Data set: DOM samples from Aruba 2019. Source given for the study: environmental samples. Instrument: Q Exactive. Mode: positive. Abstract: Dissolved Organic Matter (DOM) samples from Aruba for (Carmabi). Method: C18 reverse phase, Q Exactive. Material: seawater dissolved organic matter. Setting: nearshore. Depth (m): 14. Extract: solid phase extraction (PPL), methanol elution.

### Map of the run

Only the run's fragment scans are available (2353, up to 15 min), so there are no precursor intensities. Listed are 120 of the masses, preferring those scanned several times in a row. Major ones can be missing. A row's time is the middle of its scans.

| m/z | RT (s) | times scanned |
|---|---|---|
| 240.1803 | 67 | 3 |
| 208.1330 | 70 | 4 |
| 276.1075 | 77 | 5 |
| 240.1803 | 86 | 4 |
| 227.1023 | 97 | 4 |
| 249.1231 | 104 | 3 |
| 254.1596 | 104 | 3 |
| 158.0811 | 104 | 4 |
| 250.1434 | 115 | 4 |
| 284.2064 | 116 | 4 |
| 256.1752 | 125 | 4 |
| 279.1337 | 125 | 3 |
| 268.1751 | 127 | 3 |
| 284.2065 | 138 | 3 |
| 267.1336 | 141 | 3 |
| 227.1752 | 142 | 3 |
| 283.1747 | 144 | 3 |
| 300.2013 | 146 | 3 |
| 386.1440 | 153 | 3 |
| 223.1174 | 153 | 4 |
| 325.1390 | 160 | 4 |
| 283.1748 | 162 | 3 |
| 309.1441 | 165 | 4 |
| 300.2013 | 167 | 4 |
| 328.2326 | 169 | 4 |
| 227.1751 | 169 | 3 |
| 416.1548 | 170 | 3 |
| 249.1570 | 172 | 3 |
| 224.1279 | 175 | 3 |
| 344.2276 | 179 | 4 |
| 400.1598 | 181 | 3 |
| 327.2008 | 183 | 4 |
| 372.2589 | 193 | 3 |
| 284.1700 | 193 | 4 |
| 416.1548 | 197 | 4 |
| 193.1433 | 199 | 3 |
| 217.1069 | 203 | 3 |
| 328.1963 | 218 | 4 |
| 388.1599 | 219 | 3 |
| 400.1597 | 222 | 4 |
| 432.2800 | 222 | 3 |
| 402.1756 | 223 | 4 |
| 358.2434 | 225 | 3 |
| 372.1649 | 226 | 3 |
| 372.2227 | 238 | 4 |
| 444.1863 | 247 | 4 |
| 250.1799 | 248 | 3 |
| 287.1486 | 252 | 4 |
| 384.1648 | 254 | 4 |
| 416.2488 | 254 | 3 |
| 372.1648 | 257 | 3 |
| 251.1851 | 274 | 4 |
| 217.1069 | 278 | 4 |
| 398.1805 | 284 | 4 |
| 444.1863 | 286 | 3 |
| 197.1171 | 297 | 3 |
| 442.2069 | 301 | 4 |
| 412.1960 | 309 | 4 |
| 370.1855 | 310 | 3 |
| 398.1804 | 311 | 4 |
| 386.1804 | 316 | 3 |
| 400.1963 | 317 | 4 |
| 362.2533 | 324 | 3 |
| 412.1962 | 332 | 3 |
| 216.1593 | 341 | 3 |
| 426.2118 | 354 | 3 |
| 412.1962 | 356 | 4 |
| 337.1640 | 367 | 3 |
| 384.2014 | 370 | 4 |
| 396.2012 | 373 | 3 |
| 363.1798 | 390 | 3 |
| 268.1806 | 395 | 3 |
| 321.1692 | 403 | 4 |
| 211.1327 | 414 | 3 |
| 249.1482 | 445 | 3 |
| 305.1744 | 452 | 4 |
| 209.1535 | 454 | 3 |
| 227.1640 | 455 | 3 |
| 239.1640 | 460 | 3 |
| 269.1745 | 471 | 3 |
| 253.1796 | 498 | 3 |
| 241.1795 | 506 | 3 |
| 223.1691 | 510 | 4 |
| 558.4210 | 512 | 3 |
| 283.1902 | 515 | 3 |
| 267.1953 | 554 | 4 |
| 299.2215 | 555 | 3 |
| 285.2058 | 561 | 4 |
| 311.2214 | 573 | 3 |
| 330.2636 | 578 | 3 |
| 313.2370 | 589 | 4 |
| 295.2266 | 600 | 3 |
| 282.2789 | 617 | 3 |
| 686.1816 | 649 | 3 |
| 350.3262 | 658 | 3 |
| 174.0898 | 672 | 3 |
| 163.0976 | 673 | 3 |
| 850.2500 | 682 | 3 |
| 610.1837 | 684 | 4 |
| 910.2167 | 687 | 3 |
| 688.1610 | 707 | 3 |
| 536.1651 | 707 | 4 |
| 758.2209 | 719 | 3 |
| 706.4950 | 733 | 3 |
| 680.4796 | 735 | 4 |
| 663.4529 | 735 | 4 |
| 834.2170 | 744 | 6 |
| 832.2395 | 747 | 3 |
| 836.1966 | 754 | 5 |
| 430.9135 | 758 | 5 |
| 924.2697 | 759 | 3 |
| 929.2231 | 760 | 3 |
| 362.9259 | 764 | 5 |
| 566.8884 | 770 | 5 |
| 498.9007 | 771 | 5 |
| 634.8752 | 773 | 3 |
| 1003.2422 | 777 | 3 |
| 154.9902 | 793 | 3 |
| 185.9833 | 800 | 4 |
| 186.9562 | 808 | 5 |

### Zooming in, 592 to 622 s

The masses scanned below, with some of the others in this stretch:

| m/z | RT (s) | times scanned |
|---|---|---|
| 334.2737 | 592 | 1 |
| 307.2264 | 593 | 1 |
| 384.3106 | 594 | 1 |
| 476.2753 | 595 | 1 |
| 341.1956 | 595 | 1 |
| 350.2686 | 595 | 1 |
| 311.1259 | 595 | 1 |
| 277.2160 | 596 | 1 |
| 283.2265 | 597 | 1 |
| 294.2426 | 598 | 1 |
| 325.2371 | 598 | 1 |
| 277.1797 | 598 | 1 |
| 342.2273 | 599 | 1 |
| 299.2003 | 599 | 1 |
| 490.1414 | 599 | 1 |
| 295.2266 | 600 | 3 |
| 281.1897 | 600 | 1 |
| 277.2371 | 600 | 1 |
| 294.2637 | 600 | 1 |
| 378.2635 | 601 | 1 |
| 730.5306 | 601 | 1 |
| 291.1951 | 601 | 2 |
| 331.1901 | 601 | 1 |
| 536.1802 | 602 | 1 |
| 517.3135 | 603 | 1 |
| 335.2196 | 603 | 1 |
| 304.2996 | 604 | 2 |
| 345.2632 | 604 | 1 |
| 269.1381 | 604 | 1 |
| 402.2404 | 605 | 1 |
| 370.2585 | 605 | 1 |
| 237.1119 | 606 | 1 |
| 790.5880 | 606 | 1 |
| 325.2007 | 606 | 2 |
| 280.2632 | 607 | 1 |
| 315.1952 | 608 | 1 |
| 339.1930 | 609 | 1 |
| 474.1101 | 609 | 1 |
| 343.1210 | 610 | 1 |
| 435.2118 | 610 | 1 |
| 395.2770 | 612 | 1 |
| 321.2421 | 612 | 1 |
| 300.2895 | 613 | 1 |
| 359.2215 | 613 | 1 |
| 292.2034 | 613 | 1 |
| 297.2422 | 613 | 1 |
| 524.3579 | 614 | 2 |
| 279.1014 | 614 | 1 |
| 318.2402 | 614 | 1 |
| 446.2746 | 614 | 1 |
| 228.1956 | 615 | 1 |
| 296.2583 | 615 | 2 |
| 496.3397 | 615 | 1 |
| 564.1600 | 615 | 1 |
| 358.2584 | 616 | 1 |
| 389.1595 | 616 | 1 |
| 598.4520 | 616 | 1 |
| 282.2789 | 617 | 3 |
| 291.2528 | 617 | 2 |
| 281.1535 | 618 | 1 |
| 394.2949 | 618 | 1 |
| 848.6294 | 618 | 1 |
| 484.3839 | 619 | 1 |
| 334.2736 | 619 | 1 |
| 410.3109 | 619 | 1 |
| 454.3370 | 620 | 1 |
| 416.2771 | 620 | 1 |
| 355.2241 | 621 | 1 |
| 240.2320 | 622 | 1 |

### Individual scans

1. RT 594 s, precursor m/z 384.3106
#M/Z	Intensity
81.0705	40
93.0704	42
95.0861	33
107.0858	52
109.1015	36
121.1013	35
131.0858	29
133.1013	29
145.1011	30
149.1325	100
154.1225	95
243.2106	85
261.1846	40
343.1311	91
Ion formula probably C22H42NO4+. Estimated probability 0.89.
Peak assignments:
154.1225: C9H16NO+
149.1325: C11H17+
145.1011: C11H13+
133.1013: C10H13+
131.0858: C10H11+
121.1013: C9H13+
109.1015: C8H13+
107.0858: C8H11+
95.0861: C7H11+
93.0704: C7H9+
81.0705: C6H9+

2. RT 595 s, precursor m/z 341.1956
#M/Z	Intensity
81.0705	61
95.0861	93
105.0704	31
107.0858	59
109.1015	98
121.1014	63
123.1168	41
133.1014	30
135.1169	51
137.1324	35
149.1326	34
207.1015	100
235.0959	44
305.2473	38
The ion is C18H29O6+. Estimated probability 0.94.
Peak assignments:
207.1015: C12H15O3+
149.1326: C11H17+
137.1324: C10H17+
135.1169: C10H15+
133.1014: C10H13+
123.1168: C9H15+
121.1014: C9H13+
109.1015: C8H13+
107.0858: C8H11+
105.0704: C8H9+
95.0861: C7H11+
81.0705: C6H9+

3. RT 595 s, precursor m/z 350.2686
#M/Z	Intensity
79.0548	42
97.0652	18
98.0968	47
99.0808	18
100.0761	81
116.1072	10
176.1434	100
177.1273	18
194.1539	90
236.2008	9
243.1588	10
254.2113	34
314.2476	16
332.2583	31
The ion is C21H36NO3+. Estimated probability 0.98.
Peak assignments:
332.2583: C21H34NO2+
314.2476: C21H32NO+
254.2113: C15H28NO2+
236.2008: C15H26NO+
194.1539: C12H20NO+
177.1273: C12H17O+
176.1434: C12H18N+
116.1072: C6H14NO+
100.0761: C5H10NO+
99.0808: C6H11O+
98.0968: C6H12N+
97.0652: C6H9O+
79.0548: C6H7+

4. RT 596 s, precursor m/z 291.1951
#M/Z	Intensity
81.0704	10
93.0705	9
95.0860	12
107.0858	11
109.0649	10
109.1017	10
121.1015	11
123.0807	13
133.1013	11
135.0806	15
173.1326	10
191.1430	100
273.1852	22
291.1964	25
The ion is C18H27O3+. Estimated probability 1.00.
Peak assignments:
291.1964: precursor
273.1852: C18H25O2+
191.1430: C13H19O+
173.1326: C13H17+
135.0806: C9H11O+
133.1013: C10H13+
123.0807: C8H11O+
121.1015: C9H13+
109.1017: C8H13+
109.0649: C7H9O+
107.0858: C8H11+
95.0860: C7H11+
93.0705: C7H9+
81.0704: C6H9+

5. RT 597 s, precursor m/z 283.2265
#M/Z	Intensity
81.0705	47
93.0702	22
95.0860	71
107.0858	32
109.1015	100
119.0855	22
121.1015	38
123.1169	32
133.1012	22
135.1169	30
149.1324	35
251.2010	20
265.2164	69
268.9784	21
The ion is C17H31O3+. Estimated probability 0.99.
Peak assignments:
265.2164: C17H29O2+
251.2010: C16H27O2+
149.1324: C11H17+
135.1169: C10H15+
133.1012: C10H13+
123.1169: C9H15+
121.1015: C9H13+
119.0855: C9H11+
109.1015: C8H13+
107.0858: C8H11+
95.0860: C7H11+
93.0702: C7H9+
81.0705: C6H9+

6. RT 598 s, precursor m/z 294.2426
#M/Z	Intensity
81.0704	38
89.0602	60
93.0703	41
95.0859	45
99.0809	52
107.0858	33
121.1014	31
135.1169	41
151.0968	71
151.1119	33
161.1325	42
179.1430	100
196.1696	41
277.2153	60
The ion is C18H32NO2+. Estimated probability 0.91.
Peak assignments:
196.1696: C12H22NO+
179.1430: C12H19O+
161.1325: C12H17+
151.1119: C10H15O+
135.1169: C10H15+
121.1014: C9H13+
107.0858: C8H11+
99.0809: C6H11O+
95.0859: C7H11+
93.0703: C7H9+
81.0704: C6H9+

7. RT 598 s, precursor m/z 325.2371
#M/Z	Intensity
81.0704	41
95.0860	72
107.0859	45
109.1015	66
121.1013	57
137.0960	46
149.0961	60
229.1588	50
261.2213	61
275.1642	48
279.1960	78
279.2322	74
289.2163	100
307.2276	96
The ion is C19H33O4+. Estimated probability 0.99.
Peak assignments:
307.2276: C19H31O3+
289.2163: C19H29O2+
279.2322: C18H31O2+
279.1960: C17H27O3+
261.2213: C18H29O+
229.1588: C16H21O+
149.0961: C10H13O+
137.0960: C9H13O+
121.1013: C9H13+
109.1015: C8H13+
107.0859: C8H11+
95.0860: C7H11+
81.0704: C6H9+

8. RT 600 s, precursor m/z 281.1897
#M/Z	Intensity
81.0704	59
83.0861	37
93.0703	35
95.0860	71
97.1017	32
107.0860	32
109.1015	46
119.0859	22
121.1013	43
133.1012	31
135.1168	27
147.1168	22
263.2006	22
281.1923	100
Tentative formulas, best first: C20H25O+ 0.86. If C20H25O+: peaks explained: 147.1168 C11H15+, 135.1168 C10H15+, 133.1012 C10H13+, 121.1013 C9H13+, 119.0859 C9H11+, 109.1015 C8H13+, 107.0860 C8H11+, 97.1017 C7H13+, 95.0860 C7H11+, 93.0703 C7H9+, 83.0861 C6H11+, 81.0704 C6H9+.

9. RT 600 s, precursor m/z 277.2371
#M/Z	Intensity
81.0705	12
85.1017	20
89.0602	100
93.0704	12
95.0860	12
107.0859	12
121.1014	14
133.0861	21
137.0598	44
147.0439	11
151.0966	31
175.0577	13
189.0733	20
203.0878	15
Ion C15H33O4+, likely [M+H]+ of C15H32O4; structure open. Estimated probability 0.95.
Ranked candidates for C15H32O4 [M+H]+:
2-[2-(2-nonoxyethoxy)ethoxy]ethanol, CCCCCCCCCOCCOCCOCCO 0.44
something else 0.56
Peak assignments:
151.0966: C6H15O4+
121.1014: C9H13+
107.0859: C8H11+
95.0860: C7H11+
93.0704: C7H9+
85.1017: C6H13+
81.0705: C6H9+

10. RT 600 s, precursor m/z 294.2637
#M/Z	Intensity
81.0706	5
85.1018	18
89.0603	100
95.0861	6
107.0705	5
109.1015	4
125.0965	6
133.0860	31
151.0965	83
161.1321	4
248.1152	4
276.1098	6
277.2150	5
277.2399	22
Appears at about the same time as scan 9, and the two masses fit one molecule, C15H32O4, as [M+H]+ there and [M+NH4]+ here. So this ion is probably C15H36NO4+.
Ranked candidates for C15H32O4 [M+NH4]+:
2-[2-(2-nonoxyethoxy)ethoxy]ethanol, CCCCCCCCCOCCOCCOCCO 0.45
2-[2-[2-(7-methyloctoxy)ethoxy]ethoxy]ethanol, CC(C)CCCCCCOCCOCCOCCO 0.04
something else 0.51
Peak assignments:
161.1321: C12H17+
151.0965: C6H15O4+
125.0965: C8H13O+
109.1015: C8H13+
107.0705: C4H11O3+
95.0861: C7H11+
85.1018: C6H13+
81.0706: C6H9+

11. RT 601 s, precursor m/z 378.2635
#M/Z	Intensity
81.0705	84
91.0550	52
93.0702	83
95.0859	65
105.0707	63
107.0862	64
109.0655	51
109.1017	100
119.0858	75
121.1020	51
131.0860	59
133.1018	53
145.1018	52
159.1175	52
The ion is C22H36NO4+. Estimated probability 1.00.
Ranked candidates for C22H32O4 [M+NH4]+:
Iloprost, CC#CCC(C)C(O)C=CC1C(O)CC2CC(=CCCCC(=O)O)CC21 0.44
something else 0.56
Peak assignments:
159.1175: C12H15+
145.1018: C11H13+
133.1018: C10H13+
131.0860: C10H11+
121.1020: C9H13+
119.0858: C9H11+
109.1017: C8H13+
109.0655: C7H9O+
107.0862: C8H11+
105.0707: C8H9+
95.0859: C7H11+
93.0702: C7H9+
91.0550: C7H7+
81.0705: C6H9+

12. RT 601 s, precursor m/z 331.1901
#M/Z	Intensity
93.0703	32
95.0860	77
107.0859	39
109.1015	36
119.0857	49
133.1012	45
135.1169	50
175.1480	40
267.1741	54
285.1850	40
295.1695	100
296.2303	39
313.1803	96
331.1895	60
The ion is C20H27O4+. Estimated probability 1.00.
Peak assignments:
331.1895: precursor
313.1803: C20H25O3+
295.1695: C20H23O2+
285.1850: C19H25O2+
267.1741: C19H23O+
175.1480: C13H19+
135.1169: C10H15+
133.1012: C10H13+
119.0857: C9H11+
109.1015: C8H13+
107.0859: C8H11+
95.0860: C7H11+
93.0703: C7H9+

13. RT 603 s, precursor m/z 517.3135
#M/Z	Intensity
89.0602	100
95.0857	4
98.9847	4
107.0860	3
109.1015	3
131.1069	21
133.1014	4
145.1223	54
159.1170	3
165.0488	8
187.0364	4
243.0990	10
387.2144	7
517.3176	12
Ion C23H50O10P+, likely [M+H]+ of C23H49O10P; structure open. Estimated probability 0.79.
Ranked candidates for C23H49O10P [M+H]+:
CCCCOCCOCCOP(=O)(OCCOCCOCCC)OCCOCCOCCCC (in silico) 0.16
something else 0.84
Peak assignments:
517.3176: precursor
387.2144: C16H36O8P+
243.0990: C8H20O6P+
145.1223: C8H17O2+
131.1069: C7H15O2+
98.9847: H4O4P+
89.0602: C4H9O2+

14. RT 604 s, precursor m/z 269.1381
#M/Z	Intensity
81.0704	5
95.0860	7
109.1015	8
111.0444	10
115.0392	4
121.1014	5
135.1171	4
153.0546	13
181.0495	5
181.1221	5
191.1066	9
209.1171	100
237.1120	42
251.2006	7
The ion is C14H21O5+. Estimated probability 1.00.
Peak assignments:
237.1120: C13H17O4+
209.1171: C12H17O3+
191.1066: C12H15O2+
181.1221: C11H17O2+
181.0495: C9H9O4+
153.0546: C8H9O3+
135.1171: C10H15+
121.1014: C9H13+
115.0392: C5H7O3+
111.0444: C6H7O2+
109.1015: C8H13+
95.0860: C7H11+
81.0704: C6H9+

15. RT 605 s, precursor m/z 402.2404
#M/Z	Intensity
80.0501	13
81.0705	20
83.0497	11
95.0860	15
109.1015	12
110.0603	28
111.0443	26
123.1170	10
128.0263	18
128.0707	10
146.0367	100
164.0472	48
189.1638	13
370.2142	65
Precursor loses CH4O to 370.2142. Fragments with one fitting formula: 128.0707 C6H10NO2+, 123.1170 C9H15+, 111.0443 C6H7O2+, 110.0603 C6H8NO+, 109.1015 C8H13+, 95.0860 C7H11+, 83.0497 C5H7O+, 81.0705 C6H9+, 80.0501 C5H6N+. Tentative formulas, best first: C20H37NO5P+ 0.17.

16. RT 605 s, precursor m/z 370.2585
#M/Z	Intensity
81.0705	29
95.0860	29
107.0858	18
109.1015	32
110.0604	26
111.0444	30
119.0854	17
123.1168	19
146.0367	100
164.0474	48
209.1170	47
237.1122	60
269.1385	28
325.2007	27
The ion is C20H36NO5+. Estimated probability 0.94.
Peak assignments:
325.2007: C18H29O5+
269.1385: C14H21O5+
209.1170: C12H17O3+
164.0474: C9H8O3+•
146.0367: C9H6O2+•
123.1168: C9H15+
119.0854: C9H11+
111.0444: C6H7O2+
109.1015: C8H13+
107.0858: C8H11+
95.0860: C7H11+
81.0705: C6H9+

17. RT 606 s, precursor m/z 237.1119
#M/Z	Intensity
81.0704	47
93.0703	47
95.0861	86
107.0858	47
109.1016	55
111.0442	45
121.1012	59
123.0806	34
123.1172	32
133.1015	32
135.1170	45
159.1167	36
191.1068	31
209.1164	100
The ion is C13H17O4+. Estimated probability 0.99.
Peak assignments:
191.1068: C12H15O2+
159.1167: C12H15+
135.1170: C10H15+
133.1015: C10H13+
123.1172: C9H15+
123.0806: C8H11O+
121.1012: C9H13+
111.0442: C6H7O2+
109.1016: C8H13+
107.0858: C8H11+
95.0861: C7H11+
93.0703: C7H9+
81.0704: C6H9+

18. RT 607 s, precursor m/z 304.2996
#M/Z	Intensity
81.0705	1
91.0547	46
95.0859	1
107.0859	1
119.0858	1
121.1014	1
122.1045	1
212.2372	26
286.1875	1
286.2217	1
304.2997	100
Benzododecinium, CCCCCCCCCCCC[N+](C)(C)Cc1ccccc1 or a close isomer (C21H38N, [M]+). Estimated probability 0.97. Likely class: Benzene and substituted derivatives.
Peak assignments:
304.2997: precursor
212.2372: C14H30N+
91.0547: C7H7+

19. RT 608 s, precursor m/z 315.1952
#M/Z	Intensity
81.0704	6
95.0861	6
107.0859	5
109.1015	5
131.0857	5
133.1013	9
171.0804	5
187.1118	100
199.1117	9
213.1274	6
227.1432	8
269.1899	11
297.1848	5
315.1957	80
Level 3: C20H26O3 | [M+H]+ | 1,4a-dimethyl-9-oxo-7-propan-2-yl-3,4,10,10a-tetrahydro-2H-phenanthrene-1-carboxylic acid or isomer | CC(C)c1ccc2c(c1)C(=O)CC1C(C)(C(=O)O)CCCC21C. Class: Lipids and lipid-like molecules > Prenol lipids.
Peak assignments:
315.1957: precursor
269.1899: C19H25O+
227.1432: C16H19O+
213.1274: C15H17O+
199.1117: C14H15O+
187.1118: C13H15O+
171.0804: C12H11O+
133.1013: C10H13+
131.0857: C10H11+
109.1015: C8H13+
107.0859: C8H11+
81.0704: C6H9+

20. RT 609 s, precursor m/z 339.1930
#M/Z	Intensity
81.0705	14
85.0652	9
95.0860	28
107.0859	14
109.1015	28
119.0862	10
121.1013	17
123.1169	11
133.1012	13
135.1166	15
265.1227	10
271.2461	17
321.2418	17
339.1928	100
Ion C20H28NaO3+, likely [M+Na]+ of C20H28O3; structure open. Estimated probability 0.76.
Peak assignments:
339.1928: precursor
135.1166: C10H15+
133.1012: C10H13+
123.1169: C9H15+
121.1013: C9H13+
119.0862: C9H11+
109.1015: C8H13+
107.0859: C8H11+
95.0860: C7H11+
85.0652: C5H9O+
81.0705: C6H9+

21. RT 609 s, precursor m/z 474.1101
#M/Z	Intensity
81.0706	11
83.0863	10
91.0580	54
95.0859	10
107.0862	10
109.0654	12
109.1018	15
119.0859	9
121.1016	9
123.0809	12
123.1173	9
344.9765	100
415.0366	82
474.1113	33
Precursor loses C3H9N to 415.0366. Fragments with one fitting formula: 123.1173 C9H15+, 123.0809 C8H11O+, 121.1016 C9H13+, 119.0859 C9H11+, 109.1018 C8H13+, 109.0654 C7H9O+, 107.0862 C8H11+, 95.0859 C7H11+, 81.0706 C6H9+.

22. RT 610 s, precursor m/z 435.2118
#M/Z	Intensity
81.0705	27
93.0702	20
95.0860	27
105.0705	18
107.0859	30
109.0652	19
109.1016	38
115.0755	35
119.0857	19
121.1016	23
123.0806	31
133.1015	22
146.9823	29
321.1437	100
Ion C18H37NaO8P+, likely [M+Na]+ of C18H37O8P; structure open. Estimated probability 0.89. Likely class: Organic phosphoric acids and derivatives. A better scan would help confirm this.
Ranked candidates for C18H37O8P [M+Na]+:
bis(2-butoxyethyl) 2-(4-oxobutoxy)ethyl phosphate, CCCCOCCOP(=O)(OCCOCCCC)OCCOCCCC=O 0.09
CCCCOCCOP(=O)(OCCOCCCC)OCCOC(=O)CCC (in silico) 0.07
something else 0.84
Peak assignments:
321.1437: C12H27NaO6P+
146.9823: C2H5NaO4P+
133.1015: C10H13+
123.0806: C8H11O+
121.1016: C9H13+
119.0857: C9H11+
115.0755: C6H11O2+
109.1016: C8H13+
109.0652: C7H9O+
107.0859: C8H11+
105.0705: C8H9+
95.0860: C7H11+
93.0702: C7H9+
81.0705: C6H9+

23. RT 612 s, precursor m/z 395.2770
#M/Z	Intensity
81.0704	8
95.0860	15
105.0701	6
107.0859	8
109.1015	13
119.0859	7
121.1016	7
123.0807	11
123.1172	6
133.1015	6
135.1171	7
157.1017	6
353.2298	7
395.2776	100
Ion C23H39O5+, likely [M+H]+ of C23H38O5; structure open. Estimated probability 0.73.
Ranked candidates for C23H38O5 [M+H]+:
tylactone, CCC1CC(C)C(=O)C=CC(C)=CC(C)C(CC)OC(=O)CC(O)C(C)C1O 0.10
something else 0.90
Peak assignments:
395.2776: precursor
157.1017: C12H13+
135.1171: C10H15+
133.1015: C10H13+
123.1172: C9H15+
123.0807: C8H11O+
121.1016: C9H13+
119.0859: C9H11+
109.1015: C8H13+
107.0859: C8H11+
105.0701: C8H9+
95.0860: C7H11+
81.0704: C6H9+

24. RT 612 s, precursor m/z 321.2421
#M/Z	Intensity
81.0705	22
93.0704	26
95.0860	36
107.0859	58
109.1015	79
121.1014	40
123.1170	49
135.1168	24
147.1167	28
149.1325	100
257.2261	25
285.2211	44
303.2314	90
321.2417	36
The ion is C20H33O3+. Estimated probability 1.00. Likely class: Prenol lipids.
Peak assignments:
321.2417: precursor
303.2314: C20H31O2+
285.2211: C20H29O+
257.2261: C19H29+
149.1325: C11H17+
147.1167: C11H15+
135.1168: C10H15+
123.1170: C9H15+
121.1014: C9H13+
109.1015: C8H13+
107.0859: C8H11+
95.0860: C7H11+
93.0704: C7H9+
81.0705: C6H9+

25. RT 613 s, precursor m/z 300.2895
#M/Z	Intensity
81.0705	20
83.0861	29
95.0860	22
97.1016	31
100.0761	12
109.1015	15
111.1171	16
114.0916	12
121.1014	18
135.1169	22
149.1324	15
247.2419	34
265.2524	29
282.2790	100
The ion is C18H38NO2+. Estimated probability 1.00.
Peak assignments:
282.2790: C18H36NO+
265.2524: C18H33O+
247.2419: C18H31+
149.1324: C11H17+
135.1169: C10H15+
121.1014: C9H13+
114.0916: C6H12NO+
111.1171: C8H15+
109.1015: C8H13+
100.0761: C5H10NO+
97.1016: C7H13+
95.0860: C7H11+
83.0861: C6H11+
81.0705: C6H9+

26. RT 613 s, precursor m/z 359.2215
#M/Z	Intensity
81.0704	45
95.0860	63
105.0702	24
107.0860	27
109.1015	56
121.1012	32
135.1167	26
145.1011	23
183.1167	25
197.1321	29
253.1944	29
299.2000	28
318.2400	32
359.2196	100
Precursor loses C2H4O2 to 299.2000. Tentative formulas, best first: C22H31O4+ 0.84. If C22H31O4+: assigned ions: 299.2000 C20H27O2+, 197.1321 C15H17+, 183.1167 C14H15+, 145.1011 C11H13+, 135.1167 C10H15+, 121.1012 C9H13+, 109.1015 C8H13+, 107.0860 C8H11+, 105.0702 C8H9+, 95.0860 C7H11+, 81.0704 C6H9+. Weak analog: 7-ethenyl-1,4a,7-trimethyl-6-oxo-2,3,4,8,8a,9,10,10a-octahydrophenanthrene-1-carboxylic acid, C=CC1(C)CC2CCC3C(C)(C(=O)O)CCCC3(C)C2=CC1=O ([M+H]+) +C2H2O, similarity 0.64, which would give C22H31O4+.

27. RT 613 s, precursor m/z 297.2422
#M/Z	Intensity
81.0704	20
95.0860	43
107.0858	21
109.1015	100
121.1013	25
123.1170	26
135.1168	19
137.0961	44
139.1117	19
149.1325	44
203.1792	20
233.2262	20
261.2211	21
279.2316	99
Ion C18H33O3+, likely [M+H]+ of C18H32O3; structure open. Estimated probability 0.76.
Peak assignments:
279.2316: C18H31O2+
261.2211: C18H29O+
233.2262: C17H29+
203.1792: C15H23+
149.1325: C11H17+
139.1117: C9H15O+
137.0961: C9H13O+
135.1168: C10H15+
123.1170: C9H15+
121.1013: C9H13+
109.1015: C8H13+
107.0858: C8H11+
95.0860: C7H11+
81.0704: C6H9+

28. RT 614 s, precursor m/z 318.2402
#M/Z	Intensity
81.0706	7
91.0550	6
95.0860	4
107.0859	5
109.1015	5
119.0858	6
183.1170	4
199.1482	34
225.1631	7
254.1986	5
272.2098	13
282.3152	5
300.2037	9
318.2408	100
The ion is C18H33NNaO2+. This ion alone may not settle the call. Estimated probability 0.96.
Peak assignments:
318.2408: precursor
199.1482: C15H19+
119.0858: C9H11+
109.1015: C8H13+
107.0859: C8H11+
95.0860: C7H11+
91.0550: C7H7+
81.0706: C6H9+

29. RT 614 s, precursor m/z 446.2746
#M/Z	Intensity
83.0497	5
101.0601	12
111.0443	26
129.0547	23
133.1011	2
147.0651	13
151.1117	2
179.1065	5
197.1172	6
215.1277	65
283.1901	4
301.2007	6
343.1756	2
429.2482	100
The ion is C22H40NO8+. Estimated probability 1.00.
Peak assignments:
429.2482: C22H37O8+
301.2007: C16H29O5+
283.1901: C16H27O4+
215.1277: C11H19O4+
197.1172: C11H17O3+
179.1065: C11H15O2+
147.0651: C6H11O4+
129.0547: C6H9O3+
111.0443: C6H7O2+
101.0601: C5H9O2+
83.0497: C5H7O+

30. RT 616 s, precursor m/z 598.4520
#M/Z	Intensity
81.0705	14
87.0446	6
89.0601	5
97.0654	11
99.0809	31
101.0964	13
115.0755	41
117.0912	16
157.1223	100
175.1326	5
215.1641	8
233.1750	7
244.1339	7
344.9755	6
Ion C30H64NO10+, likely [M+NH4]+ of C30H60O10; structure open. Estimated probability 0.89. Likely class: Organooxygen compounds.
Ranked candidates for C30H60O10 [M+NH4]+:
C=CCOCC(C)OCC(C)OCC(C)OCC(C)OCC(C)OCC(C)OCC(C)OCC(C)OCC(C)O (in silico) 0.16
C=CCOC(C)COC(C)COC(C)COC(C)COC(C)COC(C)COC(C)COC(C)COC(C)CO (in silico) 0.04
1,5,9,13,17,21,25,29,33,37-decaoxacyclotetracontane, C1COCCCOCCCOCCCOCCCOCCCOCCCOCCCOCCCOCCCOC1 0.03
something else 0.77
Peak assignments:
244.1339: C15H18NO2+
233.1750: C12H25O4+
215.1641: C12H23O3+
175.1326: C9H19O3+
157.1223: C9H17O2+
117.0912: C6H13O2+
115.0755: C6H11O2+
101.0964: C6H13O+
99.0809: C6H11O+
97.0654: C6H9O+
89.0601: C4H9O2+
87.0446: C4H7O2+
81.0705: C6H9+

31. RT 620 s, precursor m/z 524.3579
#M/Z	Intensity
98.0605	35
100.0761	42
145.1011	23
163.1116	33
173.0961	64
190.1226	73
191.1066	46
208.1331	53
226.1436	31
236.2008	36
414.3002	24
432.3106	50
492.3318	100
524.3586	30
Ion C29H50NO7+, likely [M+H]+ of C29H49NO7; structure open. Estimated probability 0.71.
Peak assignments:
524.3586: precursor
492.3318: C28H46NO6+
432.3106: C26H42NO4+
414.3002: C26H40NO3+
236.2008: C15H26NO+
226.1436: C12H20NO3+
208.1331: C12H18NO2+
191.1066: C12H15O2+
190.1226: C12H16NO+
173.0961: C12H13O+
163.1116: C11H15O+
145.1011: C11H13+
100.0761: C5H10NO+
98.0605: C5H8NO+

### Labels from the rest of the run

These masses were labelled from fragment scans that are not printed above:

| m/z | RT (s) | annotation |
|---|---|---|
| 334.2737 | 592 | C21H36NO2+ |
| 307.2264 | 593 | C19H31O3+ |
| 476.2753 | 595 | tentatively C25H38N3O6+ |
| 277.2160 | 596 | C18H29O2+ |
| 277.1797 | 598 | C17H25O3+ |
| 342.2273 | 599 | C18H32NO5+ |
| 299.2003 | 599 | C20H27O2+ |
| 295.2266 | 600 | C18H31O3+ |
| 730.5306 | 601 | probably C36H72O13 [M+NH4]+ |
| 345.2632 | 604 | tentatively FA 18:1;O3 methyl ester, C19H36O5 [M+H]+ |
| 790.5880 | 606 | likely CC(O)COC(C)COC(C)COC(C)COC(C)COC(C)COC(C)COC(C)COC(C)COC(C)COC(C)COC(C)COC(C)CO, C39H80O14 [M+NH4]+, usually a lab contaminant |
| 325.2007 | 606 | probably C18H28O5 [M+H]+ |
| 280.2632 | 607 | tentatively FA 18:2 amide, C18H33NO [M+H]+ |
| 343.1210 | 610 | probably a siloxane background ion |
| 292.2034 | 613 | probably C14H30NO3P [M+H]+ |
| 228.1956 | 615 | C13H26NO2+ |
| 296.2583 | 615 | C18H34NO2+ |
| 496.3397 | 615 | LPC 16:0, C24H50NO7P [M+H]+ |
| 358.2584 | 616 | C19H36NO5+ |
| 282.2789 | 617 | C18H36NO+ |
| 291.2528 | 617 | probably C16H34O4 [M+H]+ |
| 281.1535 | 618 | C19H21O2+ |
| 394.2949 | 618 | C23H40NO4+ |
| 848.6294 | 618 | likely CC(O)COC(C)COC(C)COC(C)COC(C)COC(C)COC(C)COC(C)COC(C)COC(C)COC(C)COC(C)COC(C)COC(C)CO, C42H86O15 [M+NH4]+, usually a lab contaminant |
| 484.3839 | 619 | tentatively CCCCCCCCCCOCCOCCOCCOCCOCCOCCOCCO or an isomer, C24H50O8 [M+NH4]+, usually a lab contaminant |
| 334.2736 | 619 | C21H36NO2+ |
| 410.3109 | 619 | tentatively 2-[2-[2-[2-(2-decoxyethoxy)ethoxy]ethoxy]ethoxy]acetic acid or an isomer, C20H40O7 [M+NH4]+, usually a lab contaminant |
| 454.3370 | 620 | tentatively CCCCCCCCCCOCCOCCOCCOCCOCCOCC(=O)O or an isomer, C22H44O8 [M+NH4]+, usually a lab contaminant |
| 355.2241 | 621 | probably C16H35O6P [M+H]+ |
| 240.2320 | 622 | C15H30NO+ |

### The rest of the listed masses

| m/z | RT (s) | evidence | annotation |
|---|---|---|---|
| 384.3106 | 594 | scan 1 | tentatively C22H42NO4+ |
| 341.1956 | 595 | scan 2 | C18H29O6+ |
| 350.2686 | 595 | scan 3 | C21H36NO3+ |
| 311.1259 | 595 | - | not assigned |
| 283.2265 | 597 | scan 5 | C17H31O3+ |
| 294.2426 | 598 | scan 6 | C18H32NO2+ |
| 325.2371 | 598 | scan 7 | C19H33O4+ |
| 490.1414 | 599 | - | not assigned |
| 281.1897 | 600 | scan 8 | not assigned |
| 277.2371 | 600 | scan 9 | probably C15H32O4 [M+H]+ |
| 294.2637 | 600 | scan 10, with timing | probably [M+NH4]+ of the molecule that gives 277.2371 (C15H32O4) |
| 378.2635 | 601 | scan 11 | C22H36NO4+ |
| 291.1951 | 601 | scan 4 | C18H27O3+ |
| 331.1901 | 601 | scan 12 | C20H27O4+ |
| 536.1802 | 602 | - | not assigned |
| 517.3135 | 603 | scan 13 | probably C23H49O10P [M+H]+ |
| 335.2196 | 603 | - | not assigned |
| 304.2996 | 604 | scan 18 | Benzododecinium or an isomer, C21H38N [M]+, usually a lab contaminant |
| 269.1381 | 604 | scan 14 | C14H21O5+ |
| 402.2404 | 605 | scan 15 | not assigned |
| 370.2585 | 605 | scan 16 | C20H36NO5+ |
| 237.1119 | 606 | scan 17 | C13H17O4+ |
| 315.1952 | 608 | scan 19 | tentatively 1,4a-dimethyl-9-oxo-7-propan-2-yl-3,4,10,10a-tetrahydro-2H-phenanthrene-1-carboxylic acid or an isomer, C20H26O3 [M+H]+ |
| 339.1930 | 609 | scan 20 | probably C20H28O3 [M+Na]+ |
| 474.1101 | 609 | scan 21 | not assigned |
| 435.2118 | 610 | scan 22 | probably C18H37O8P [M+Na]+ |
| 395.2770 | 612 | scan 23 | probably C23H38O5 [M+H]+ |
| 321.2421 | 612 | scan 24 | C20H33O3+ |
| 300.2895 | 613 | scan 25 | C18H38NO2+ |
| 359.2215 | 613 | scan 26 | not assigned |
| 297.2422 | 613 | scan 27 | probably C18H32O3 [M+H]+ |
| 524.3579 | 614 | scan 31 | probably C29H49NO7 [M+H]+ |
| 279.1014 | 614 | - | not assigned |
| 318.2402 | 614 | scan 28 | probably C18H33NNaO2+ |
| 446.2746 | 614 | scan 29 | C22H40NO8+ |
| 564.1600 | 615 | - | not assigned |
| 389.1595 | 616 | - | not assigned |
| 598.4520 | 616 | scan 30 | probably C30H60O10 [M+NH4]+ |
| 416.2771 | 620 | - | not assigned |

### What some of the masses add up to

- At 600 s, 2 masses probably come from one molecule, C15H32O4: 277.2371 [M+H]+ and 294.2637 [M+NH4]+.